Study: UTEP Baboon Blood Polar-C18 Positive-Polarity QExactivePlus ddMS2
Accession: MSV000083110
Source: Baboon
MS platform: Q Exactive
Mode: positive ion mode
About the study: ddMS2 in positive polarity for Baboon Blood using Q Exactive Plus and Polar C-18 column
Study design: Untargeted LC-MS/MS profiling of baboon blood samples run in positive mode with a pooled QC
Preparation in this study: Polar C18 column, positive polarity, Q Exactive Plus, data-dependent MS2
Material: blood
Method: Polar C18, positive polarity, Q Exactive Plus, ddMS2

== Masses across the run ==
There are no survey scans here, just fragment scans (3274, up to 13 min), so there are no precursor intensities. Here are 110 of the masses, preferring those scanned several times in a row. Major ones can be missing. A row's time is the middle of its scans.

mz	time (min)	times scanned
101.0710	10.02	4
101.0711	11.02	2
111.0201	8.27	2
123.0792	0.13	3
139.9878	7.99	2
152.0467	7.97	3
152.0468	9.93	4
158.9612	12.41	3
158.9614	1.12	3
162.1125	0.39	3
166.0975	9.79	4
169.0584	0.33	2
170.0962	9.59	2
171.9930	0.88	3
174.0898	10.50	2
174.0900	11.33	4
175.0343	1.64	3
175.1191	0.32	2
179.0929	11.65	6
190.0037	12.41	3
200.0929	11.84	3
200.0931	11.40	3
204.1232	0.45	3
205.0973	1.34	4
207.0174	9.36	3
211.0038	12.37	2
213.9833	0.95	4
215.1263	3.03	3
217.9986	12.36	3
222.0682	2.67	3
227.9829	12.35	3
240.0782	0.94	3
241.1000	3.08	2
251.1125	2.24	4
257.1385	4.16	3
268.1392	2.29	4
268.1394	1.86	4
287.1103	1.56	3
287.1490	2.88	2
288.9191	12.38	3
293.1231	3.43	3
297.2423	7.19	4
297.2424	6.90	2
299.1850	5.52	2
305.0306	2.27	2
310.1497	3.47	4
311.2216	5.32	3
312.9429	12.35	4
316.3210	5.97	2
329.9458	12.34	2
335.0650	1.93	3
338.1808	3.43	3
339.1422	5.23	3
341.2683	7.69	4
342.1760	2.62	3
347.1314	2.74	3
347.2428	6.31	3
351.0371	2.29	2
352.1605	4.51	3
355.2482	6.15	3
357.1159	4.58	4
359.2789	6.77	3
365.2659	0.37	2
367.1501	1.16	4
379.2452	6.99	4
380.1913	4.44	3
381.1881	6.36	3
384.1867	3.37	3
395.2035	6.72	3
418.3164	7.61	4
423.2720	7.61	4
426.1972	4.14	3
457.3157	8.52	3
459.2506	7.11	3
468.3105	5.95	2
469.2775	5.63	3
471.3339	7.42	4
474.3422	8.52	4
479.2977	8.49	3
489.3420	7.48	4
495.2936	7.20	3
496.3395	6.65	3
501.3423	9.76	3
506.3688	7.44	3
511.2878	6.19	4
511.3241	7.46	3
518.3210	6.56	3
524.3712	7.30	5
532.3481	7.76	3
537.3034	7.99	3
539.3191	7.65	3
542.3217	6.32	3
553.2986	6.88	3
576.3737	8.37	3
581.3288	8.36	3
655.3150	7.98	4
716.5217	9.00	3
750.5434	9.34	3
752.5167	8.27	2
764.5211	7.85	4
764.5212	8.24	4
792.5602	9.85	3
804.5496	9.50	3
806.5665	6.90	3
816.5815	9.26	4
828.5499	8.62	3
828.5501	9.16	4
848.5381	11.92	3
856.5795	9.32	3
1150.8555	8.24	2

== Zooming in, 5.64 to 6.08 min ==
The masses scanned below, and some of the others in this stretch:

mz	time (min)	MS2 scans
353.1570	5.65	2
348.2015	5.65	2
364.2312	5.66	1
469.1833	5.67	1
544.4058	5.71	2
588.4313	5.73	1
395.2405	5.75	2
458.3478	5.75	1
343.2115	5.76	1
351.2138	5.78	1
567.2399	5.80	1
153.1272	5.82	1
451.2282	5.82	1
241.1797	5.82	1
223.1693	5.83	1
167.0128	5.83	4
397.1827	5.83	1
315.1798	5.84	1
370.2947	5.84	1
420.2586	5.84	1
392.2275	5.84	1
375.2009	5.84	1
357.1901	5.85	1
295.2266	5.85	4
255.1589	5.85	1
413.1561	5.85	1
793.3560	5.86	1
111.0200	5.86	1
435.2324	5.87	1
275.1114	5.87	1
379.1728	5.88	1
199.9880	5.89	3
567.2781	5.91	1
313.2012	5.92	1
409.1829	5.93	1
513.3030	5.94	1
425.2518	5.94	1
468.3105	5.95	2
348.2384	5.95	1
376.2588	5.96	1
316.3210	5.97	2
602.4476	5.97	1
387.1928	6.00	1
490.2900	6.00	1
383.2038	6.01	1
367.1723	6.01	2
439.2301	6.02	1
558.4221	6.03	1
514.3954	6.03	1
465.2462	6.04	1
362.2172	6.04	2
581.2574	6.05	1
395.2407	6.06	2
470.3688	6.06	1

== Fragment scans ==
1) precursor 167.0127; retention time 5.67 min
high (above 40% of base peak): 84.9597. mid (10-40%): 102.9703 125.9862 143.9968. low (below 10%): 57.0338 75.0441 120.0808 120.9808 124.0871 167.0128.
Likely inorganic or metal-containing ion.

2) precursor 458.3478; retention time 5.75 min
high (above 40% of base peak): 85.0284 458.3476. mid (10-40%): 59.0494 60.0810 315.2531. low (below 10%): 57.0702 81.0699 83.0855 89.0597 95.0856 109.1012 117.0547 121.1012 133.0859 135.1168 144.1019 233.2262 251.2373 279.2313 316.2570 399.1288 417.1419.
Fragments are those of a acylcarnitine. Mass fits CAR 18:1;O2, C25H47NO6, as [M+H]+.
Assigned peaks: 57.0702 C4H9+ | 59.0494 C3H7O+ | 60.0810 C3H10N+ | 81.0699 C6H9+ | 83.0855 C6H11+ | 85.0284 C4H5O2+ | 95.0856 C7H11+ | 109.1012 C8H13+ | 117.0547 C5H9O3+ | 121.1012 C9H13+ | 135.1168 C10H15+ | 144.1019 C7H14NO2+ | 233.2262 C17H29+ | 251.2373 C17H31O+ | 279.2313 C18H31O2+ | 315.2531 C18H35O4+ | 458.3476 C25H48NO6+ precursor

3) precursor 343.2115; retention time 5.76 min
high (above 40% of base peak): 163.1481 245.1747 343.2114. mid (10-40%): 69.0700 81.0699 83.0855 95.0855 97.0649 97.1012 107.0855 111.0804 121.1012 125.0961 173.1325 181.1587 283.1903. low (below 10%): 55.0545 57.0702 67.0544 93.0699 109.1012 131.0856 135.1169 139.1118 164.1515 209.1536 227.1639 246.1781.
Ion formula probably C18H31O6+.
Assigned peaks: 55.0545 C4H7+ | 57.0702 C4H9+ | 67.0544 C5H7+ | 69.0700 C5H9+ | 81.0699 C6H9+ | 83.0855 C6H11+ | 93.0699 C7H9+ | 95.0855 C7H11+ | 97.0649 C6H9O+ | 97.1012 C7H13+ | 107.0855 C8H11+ | 109.1012 C8H13+ | 111.0804 C7H11O+ | 121.1012 C9H13+ | 125.0961 C8H13O+ | 131.0856 C10H11+ | 135.1169 C10H15+ | 139.1118 C9H15O+ | 163.1481 C12H19+ | 173.1325 C13H17+ | 181.1587 C12H21O+ | 209.1536 C13H21O2+ | 227.1639 C13H23O3+ | 245.1747 C13H25O4+ loss of C5H6O2 | 283.1903 C16H27O4+ loss of C2H4O2 | 343.2114 C18H31O6+ precursor

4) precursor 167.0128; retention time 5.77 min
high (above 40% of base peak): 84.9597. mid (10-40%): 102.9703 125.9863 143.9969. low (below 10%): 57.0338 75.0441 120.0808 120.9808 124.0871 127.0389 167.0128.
Likely inorganic or metal-containing ion.

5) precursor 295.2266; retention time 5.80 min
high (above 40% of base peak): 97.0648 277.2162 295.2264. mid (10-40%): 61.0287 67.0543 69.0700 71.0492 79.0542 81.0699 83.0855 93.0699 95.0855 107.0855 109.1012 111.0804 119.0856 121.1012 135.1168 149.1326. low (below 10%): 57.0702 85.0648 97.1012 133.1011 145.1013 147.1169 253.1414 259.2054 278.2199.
Composition C18H31O3+; not identified further.
Assigned peaks: 57.0702 C4H9+ | 61.0287 C2H5O2+ | 67.0543 C5H7+ | 69.0700 C5H9+ | 71.0492 C4H7O+ | 79.0542 C6H7+ | 81.0699 C6H9+ | 83.0855 C6H11+ | 85.0648 C5H9O+ | 93.0699 C7H9+ | 95.0855 C7H11+ | 97.0648 C6H9O+ | 97.1012 C7H13+ | 107.0855 C8H11+ | 109.1012 C8H13+ | 111.0804 C7H11O+ | 119.0856 C9H11+ | 121.1012 C9H13+ | 133.1011 C10H13+ | 135.1168 C10H15+ | 145.1013 C11H13+ | 147.1169 C11H15+ | 149.1326 C11H17+ | 259.2054 C18H27O+ loss of 2 H2O | 277.2162 C18H29O2+ loss of H2O | 295.2264 C18H31O3+ precursor

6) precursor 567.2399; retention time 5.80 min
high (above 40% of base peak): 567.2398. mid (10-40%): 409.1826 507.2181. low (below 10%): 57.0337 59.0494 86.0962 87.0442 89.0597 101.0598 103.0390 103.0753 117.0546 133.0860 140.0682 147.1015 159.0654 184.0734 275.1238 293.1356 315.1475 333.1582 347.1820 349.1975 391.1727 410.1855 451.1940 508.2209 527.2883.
Mass differences fit C2H4O2 to 507.2181. Low-mass fragments fit 159.0654 C7H11O4+, 147.1015 C7H15O3+, 133.0860 C6H13O3+, 117.0546 C5H9O3+, 103.0753 C5H11O2+, 103.0390 C4H7O3+, 101.0598 C5H9O2+, 89.0597 C4H9O2+, 87.0442 C4H7O2+, 86.0962 C5H12N+, 59.0494 C3H7O+, 57.0337 C3H5O+. Commonly read as 89.0597 (polyethylene glycol unit), though other structures fit.

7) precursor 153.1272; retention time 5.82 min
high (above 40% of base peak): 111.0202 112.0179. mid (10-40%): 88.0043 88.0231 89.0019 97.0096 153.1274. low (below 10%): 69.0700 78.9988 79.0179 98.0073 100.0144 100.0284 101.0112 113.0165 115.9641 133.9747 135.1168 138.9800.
C10H17O+; most likely C10H16O as [M+H]+. No structure assigned. Much of the strong signal is not assigned to this ion.

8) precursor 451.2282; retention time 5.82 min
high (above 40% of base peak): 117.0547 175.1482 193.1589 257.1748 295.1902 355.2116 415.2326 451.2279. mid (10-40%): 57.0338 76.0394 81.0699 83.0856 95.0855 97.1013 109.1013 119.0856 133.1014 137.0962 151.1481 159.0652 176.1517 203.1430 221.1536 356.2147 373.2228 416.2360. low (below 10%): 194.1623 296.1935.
Low-mass fragments fit 159.0652 C7H11O4+, 151.1481 C11H19+, 137.0962 C9H13O+, 133.1014 C10H13+, 119.0856 C9H11+, 117.0547 C5H9O3+, 109.1013 C8H13+, 97.1013 C7H13+, 95.0855 C7H11+, 83.0856 C6H11+, 81.0699 C6H9+, 76.0394 C2H6NO2+, 57.0338 C3H5O+.

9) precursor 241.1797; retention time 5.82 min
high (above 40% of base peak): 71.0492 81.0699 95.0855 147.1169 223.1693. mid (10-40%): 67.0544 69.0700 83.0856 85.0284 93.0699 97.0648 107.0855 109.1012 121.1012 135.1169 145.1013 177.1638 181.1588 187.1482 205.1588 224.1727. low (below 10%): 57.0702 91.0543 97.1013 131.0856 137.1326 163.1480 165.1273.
Level 3: related to FA 18:2;O, with -C4H8 (-56.0626 Da). Ion C14H25O3+, neutral C14H24O3. Treat the relationship as a lead only.
Assigned peaks: 67.0544 C5H7+ | 71.0492 C4H7O+ | 81.0699 C6H9+ | 83.0856 C6H11+ | 85.0284 C4H5O2+ | 91.0543 C7H7+ | 93.0699 C7H9+ | 95.0855 C7H11+ | 97.0648 C6H9O+ | 97.1013 C7H13+ | 107.0855 C8H11+ | 109.1012 C8H13+ | 121.1012 C9H13+ | 131.0856 C10H11+ | 135.1169 C10H15+ | 137.1326 C10H17+ | 145.1013 C11H13+ | 147.1169 C11H15+ | 163.1480 C12H19+ loss of C2H6O3 | 165.1273 C11H17O+ loss of C3H8O2 | 177.1638 C13H21+ loss of CH2O2 + H2O | 181.1588 C12H21O+ loss of C2H4O2 | 187.1482 C14H19+ loss of 3 H2O | 205.1588 C14H21O+ loss of 2 H2O | 223.1693 C14H23O2+ loss of H2O

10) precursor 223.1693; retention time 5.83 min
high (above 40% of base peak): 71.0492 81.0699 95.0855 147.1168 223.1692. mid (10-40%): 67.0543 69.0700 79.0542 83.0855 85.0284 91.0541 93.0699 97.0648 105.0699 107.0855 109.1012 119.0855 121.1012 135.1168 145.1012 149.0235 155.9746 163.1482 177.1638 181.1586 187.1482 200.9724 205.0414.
Composition C14H23O2+; not identified further.
Assigned peaks: 67.0543 C5H7+ | 69.0700 C5H9+ | 71.0492 C4H7O+ | 79.0542 C6H7+ | 81.0699 C6H9+ | 83.0855 C6H11+ | 85.0284 C4H5O2+ | 91.0541 C7H7+ | 93.0699 C7H9+ | 95.0855 C7H11+ | 97.0648 C6H9O+ | 105.0699 C8H9+ | 107.0855 C8H11+ | 109.1012 C8H13+ | 119.0855 C9H11+ | 121.1012 C9H13+ | 135.1168 C10H15+ loss of C4H8O2 | 145.1012 C11H13+ | 147.1168 C11H15+ loss of C3H8O2 | 163.1482 C12H19+ loss of C2H4O2 | 177.1638 C13H21+ loss of CH2O2 | 181.1586 C12H21O+ loss of C2H2O | 187.1482 C14H19+ loss of 2 H2O | 223.1692 C14H23O2+ precursor

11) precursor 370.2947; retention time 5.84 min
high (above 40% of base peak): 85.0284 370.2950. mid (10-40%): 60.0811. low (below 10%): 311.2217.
Fragments are those of a acylcarnitine. Mass fits CAR 14:1, C21H39NO4, as [M+H]+.
Assigned peaks: 60.0811 C3H10N+ | 85.0284 C4H5O2+ | 311.2217 C18H31O4+ loss of C3H9N | 370.2950 C21H40NO4+ precursor

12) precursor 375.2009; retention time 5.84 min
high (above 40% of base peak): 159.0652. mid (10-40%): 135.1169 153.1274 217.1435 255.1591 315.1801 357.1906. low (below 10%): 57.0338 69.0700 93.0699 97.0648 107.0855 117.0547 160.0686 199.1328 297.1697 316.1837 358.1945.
Composition C18H31O8+; not identified further. Likely class: Glycerolipids.
Assigned peaks: 57.0338 C3H5O+ | 69.0700 C5H9+ | 93.0699 C7H9+ | 97.0648 C6H9O+ | 107.0855 C8H11+ | 117.0547 C5H9O3+ | 135.1169 C10H15+ | 153.1274 C10H17O+ | 159.0652 C7H11O4+ | 199.1328 C11H19O3+ | 217.1435 C11H21O4+ | 255.1591 C14H23O4+ | 297.1697 C16H25O5+ loss of C2H6O3 | 315.1801 C16H27O6+ loss of C2H4O2 | 357.1906 C18H29O7+ loss of H2O

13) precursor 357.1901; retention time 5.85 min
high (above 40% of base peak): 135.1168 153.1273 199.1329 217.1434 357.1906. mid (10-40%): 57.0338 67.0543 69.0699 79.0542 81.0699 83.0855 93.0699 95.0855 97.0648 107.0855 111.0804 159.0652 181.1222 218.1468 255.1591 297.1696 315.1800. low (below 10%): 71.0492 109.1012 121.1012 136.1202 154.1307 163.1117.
Composition C18H29O7+; not identified further. Another ion of the same compound would help confirm this.
Assigned peaks: 57.0338 C3H5O+ | 67.0543 C5H7+ | 69.0699 C5H9+ | 71.0492 C4H7O+ | 79.0542 C6H7+ | 81.0699 C6H9+ | 83.0855 C6H11+ | 93.0699 C7H9+ | 95.0855 C7H11+ | 97.0648 C6H9O+ | 107.0855 C8H11+ | 109.1012 C8H13+ | 111.0804 C7H11O+ | 121.1012 C9H13+ | 135.1168 C10H15+ | 153.1273 C10H17O+ | 159.0652 C7H11O4+ | 163.1117 C11H15O+ | 181.1222 C11H17O2+ | 199.1329 C11H19O3+ | 217.1434 C11H21O4+ | 255.1591 C14H23O4+ | 297.1696 C16H25O5+ loss of C2H4O2 | 315.1800 C16H27O6+ loss of C2H2O | 357.1906 C18H29O7+ precursor

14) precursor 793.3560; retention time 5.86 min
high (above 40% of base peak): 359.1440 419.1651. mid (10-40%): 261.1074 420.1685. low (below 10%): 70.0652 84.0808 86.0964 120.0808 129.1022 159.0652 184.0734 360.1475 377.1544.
Low-mass fragments fit 159.0652 C7H11O4+, 86.0964 C5H12N+, 84.0808 C5H10N+, 70.0652 C4H8N+.

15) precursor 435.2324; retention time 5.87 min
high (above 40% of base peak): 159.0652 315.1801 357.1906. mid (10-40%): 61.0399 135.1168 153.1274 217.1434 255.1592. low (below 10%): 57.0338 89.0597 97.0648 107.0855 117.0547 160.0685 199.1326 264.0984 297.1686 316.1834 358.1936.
Low-mass fragments fit 159.0652 C7H11O4+, 153.1274 C10H17O+, 135.1168 C10H15+, 117.0547 C5H9O3+, 107.0855 C8H11+, 89.0597 C4H9O2+, 57.0338 C3H5O+. Formula candidates: C19H35N2O9+ 0.11.

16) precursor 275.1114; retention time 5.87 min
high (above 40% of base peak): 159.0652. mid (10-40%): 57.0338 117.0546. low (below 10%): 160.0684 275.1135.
Low-mass fragments fit 159.0652 C7H11O4+, 117.0546 C5H9O3+, 57.0338 C3H5O+. Formula candidates: C12H19O7+ 0.45.

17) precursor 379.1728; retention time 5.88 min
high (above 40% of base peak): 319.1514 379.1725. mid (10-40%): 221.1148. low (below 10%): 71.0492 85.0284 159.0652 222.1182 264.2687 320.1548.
Ion formula probably C18H28NaO7+.
Assigned peaks: 71.0492 C4H7O+ | 85.0284 C4H5O2+ | 159.0652 C7H11O4+ | 221.1148 C11H18NaO3+ | 319.1514 C16H24NaO5+ loss of C2H4O2 | 379.1725 C18H28NaO7+ precursor

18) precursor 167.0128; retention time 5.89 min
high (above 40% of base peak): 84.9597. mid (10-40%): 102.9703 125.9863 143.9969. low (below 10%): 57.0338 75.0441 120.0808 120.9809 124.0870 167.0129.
Likely inorganic or metal-containing ion.

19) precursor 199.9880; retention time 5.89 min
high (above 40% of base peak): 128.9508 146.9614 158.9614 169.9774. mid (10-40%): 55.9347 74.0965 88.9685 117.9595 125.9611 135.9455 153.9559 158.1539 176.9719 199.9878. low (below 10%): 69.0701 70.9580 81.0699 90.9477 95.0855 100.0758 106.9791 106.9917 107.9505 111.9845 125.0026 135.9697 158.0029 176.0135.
Reads as iron adduct ion (FeC5H8N2O3+).

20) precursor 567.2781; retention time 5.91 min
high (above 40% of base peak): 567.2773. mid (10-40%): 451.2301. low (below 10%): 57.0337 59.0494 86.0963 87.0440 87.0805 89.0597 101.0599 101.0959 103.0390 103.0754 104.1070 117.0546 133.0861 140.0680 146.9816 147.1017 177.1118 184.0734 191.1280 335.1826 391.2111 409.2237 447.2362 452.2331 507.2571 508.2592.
Mass differences fit C2H4O2 to 507.2571. Low-mass fragments fit 147.1017 C7H15O3+, 133.0861 C6H13O3+, 117.0546 C5H9O3+, 104.1070 C5H14NO+, 103.0754 C5H11O2+, 103.0390 C4H7O3+, 101.0599 C5H9O2+, 89.0597 C4H9O2+, 87.0440 C4H7O2+, 86.0963 C5H12N+, 59.0494 C3H7O+, 57.0337 C3H5O+. Commonly read as 133.0861 (polyethylene glycol unit), 89.0597 (polyethylene glycol unit), though other structures fit.

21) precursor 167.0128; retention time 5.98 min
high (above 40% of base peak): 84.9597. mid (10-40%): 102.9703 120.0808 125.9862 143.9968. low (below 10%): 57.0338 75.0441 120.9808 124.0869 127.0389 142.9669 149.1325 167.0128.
Likely inorganic or metal-containing ion.

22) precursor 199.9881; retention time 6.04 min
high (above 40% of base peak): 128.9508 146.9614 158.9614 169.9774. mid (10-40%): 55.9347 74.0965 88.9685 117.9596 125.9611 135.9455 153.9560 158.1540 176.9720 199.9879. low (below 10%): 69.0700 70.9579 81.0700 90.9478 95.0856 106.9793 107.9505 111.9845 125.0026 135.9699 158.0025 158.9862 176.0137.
Reads as iron adduct ion (FeC5H8N2O3+).

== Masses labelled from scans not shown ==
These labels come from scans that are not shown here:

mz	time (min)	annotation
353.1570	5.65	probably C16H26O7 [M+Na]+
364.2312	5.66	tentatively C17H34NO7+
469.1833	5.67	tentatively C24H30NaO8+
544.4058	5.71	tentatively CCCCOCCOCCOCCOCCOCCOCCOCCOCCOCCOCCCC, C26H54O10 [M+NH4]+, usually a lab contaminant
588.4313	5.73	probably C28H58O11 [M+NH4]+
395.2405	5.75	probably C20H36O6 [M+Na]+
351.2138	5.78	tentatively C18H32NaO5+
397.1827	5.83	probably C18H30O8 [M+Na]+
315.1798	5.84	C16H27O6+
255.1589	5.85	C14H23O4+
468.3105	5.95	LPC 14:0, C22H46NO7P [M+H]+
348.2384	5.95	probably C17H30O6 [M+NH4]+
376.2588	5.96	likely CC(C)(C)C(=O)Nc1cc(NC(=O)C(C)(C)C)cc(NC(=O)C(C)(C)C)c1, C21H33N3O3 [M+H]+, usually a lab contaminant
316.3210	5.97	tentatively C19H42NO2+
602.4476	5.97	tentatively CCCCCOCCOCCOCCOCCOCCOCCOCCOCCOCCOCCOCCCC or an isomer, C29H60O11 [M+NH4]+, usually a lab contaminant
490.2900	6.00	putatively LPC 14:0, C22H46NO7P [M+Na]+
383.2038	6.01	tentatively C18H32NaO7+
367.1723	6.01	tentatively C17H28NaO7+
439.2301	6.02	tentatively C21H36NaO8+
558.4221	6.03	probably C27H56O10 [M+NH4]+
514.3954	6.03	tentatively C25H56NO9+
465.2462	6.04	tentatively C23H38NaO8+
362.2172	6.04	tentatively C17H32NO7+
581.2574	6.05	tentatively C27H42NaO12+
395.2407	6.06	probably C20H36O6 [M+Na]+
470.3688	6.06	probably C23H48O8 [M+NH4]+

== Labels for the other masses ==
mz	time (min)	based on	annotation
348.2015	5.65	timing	probably [M+NH4]+ of the molecule that gives 353.1570 (C16H26O7)
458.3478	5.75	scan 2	CAR 18:1;O2, C25H47NO6 [M+H]+
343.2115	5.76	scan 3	tentatively C18H31O6+
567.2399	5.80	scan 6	unknown
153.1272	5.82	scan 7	probably C10H16O [M+H]+ (the spectrum may be mixed)
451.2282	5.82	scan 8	unknown
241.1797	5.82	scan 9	C14H25O3+
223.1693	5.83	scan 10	C14H23O2+
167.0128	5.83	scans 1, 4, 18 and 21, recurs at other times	probably an inorganic or metal-containing ion (perhaps background, or a peak's tail)
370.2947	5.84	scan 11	CAR 14:1, C21H39NO4 [M+H]+
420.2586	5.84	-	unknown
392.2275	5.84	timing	probably [M+NH4]+ of the molecule that gives 397.1827 (C18H30O8)
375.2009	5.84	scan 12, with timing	probably [M+H]+ of the molecule that gives 397.1827 (C18H30O8)
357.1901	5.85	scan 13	probably C18H29O7+
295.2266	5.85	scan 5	C18H31O3+
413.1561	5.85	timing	probably [M+K]+ of the molecule that gives 397.1827 (C18H30O8)
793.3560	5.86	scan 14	unknown
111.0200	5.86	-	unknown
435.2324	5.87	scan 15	unknown
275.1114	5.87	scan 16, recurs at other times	unknown (perhaps background, or a peak's tail)
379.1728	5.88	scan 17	tentatively C18H28NaO7+
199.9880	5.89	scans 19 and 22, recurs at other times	probably an iron adduct ion (perhaps background, or a peak's tail)
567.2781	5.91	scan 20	unknown
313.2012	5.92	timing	probably [M+H-H2O]+ of the molecule that gives 348.2384 (C17H30O6)
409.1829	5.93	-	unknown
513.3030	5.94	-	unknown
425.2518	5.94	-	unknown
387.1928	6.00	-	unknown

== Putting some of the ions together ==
- At 5.65 min, 2 masses probably come from one molecule, C16H26O7: 353.1570 [M+Na]+ and 348.2015 [M+NH4]+.
- At 5.83 min, 4 masses probably come from one molecule, C18H30O8: 397.1827 [M+Na]+, 375.2009 [M+H]+, 392.2275 [M+NH4]+ and 413.1561 [M+K]+.
- At 5.95 min, 2 masses probably come from one molecule, C17H30O6: 348.2384 [M+NH4]+ and 313.2012 [M+H-H2O]+.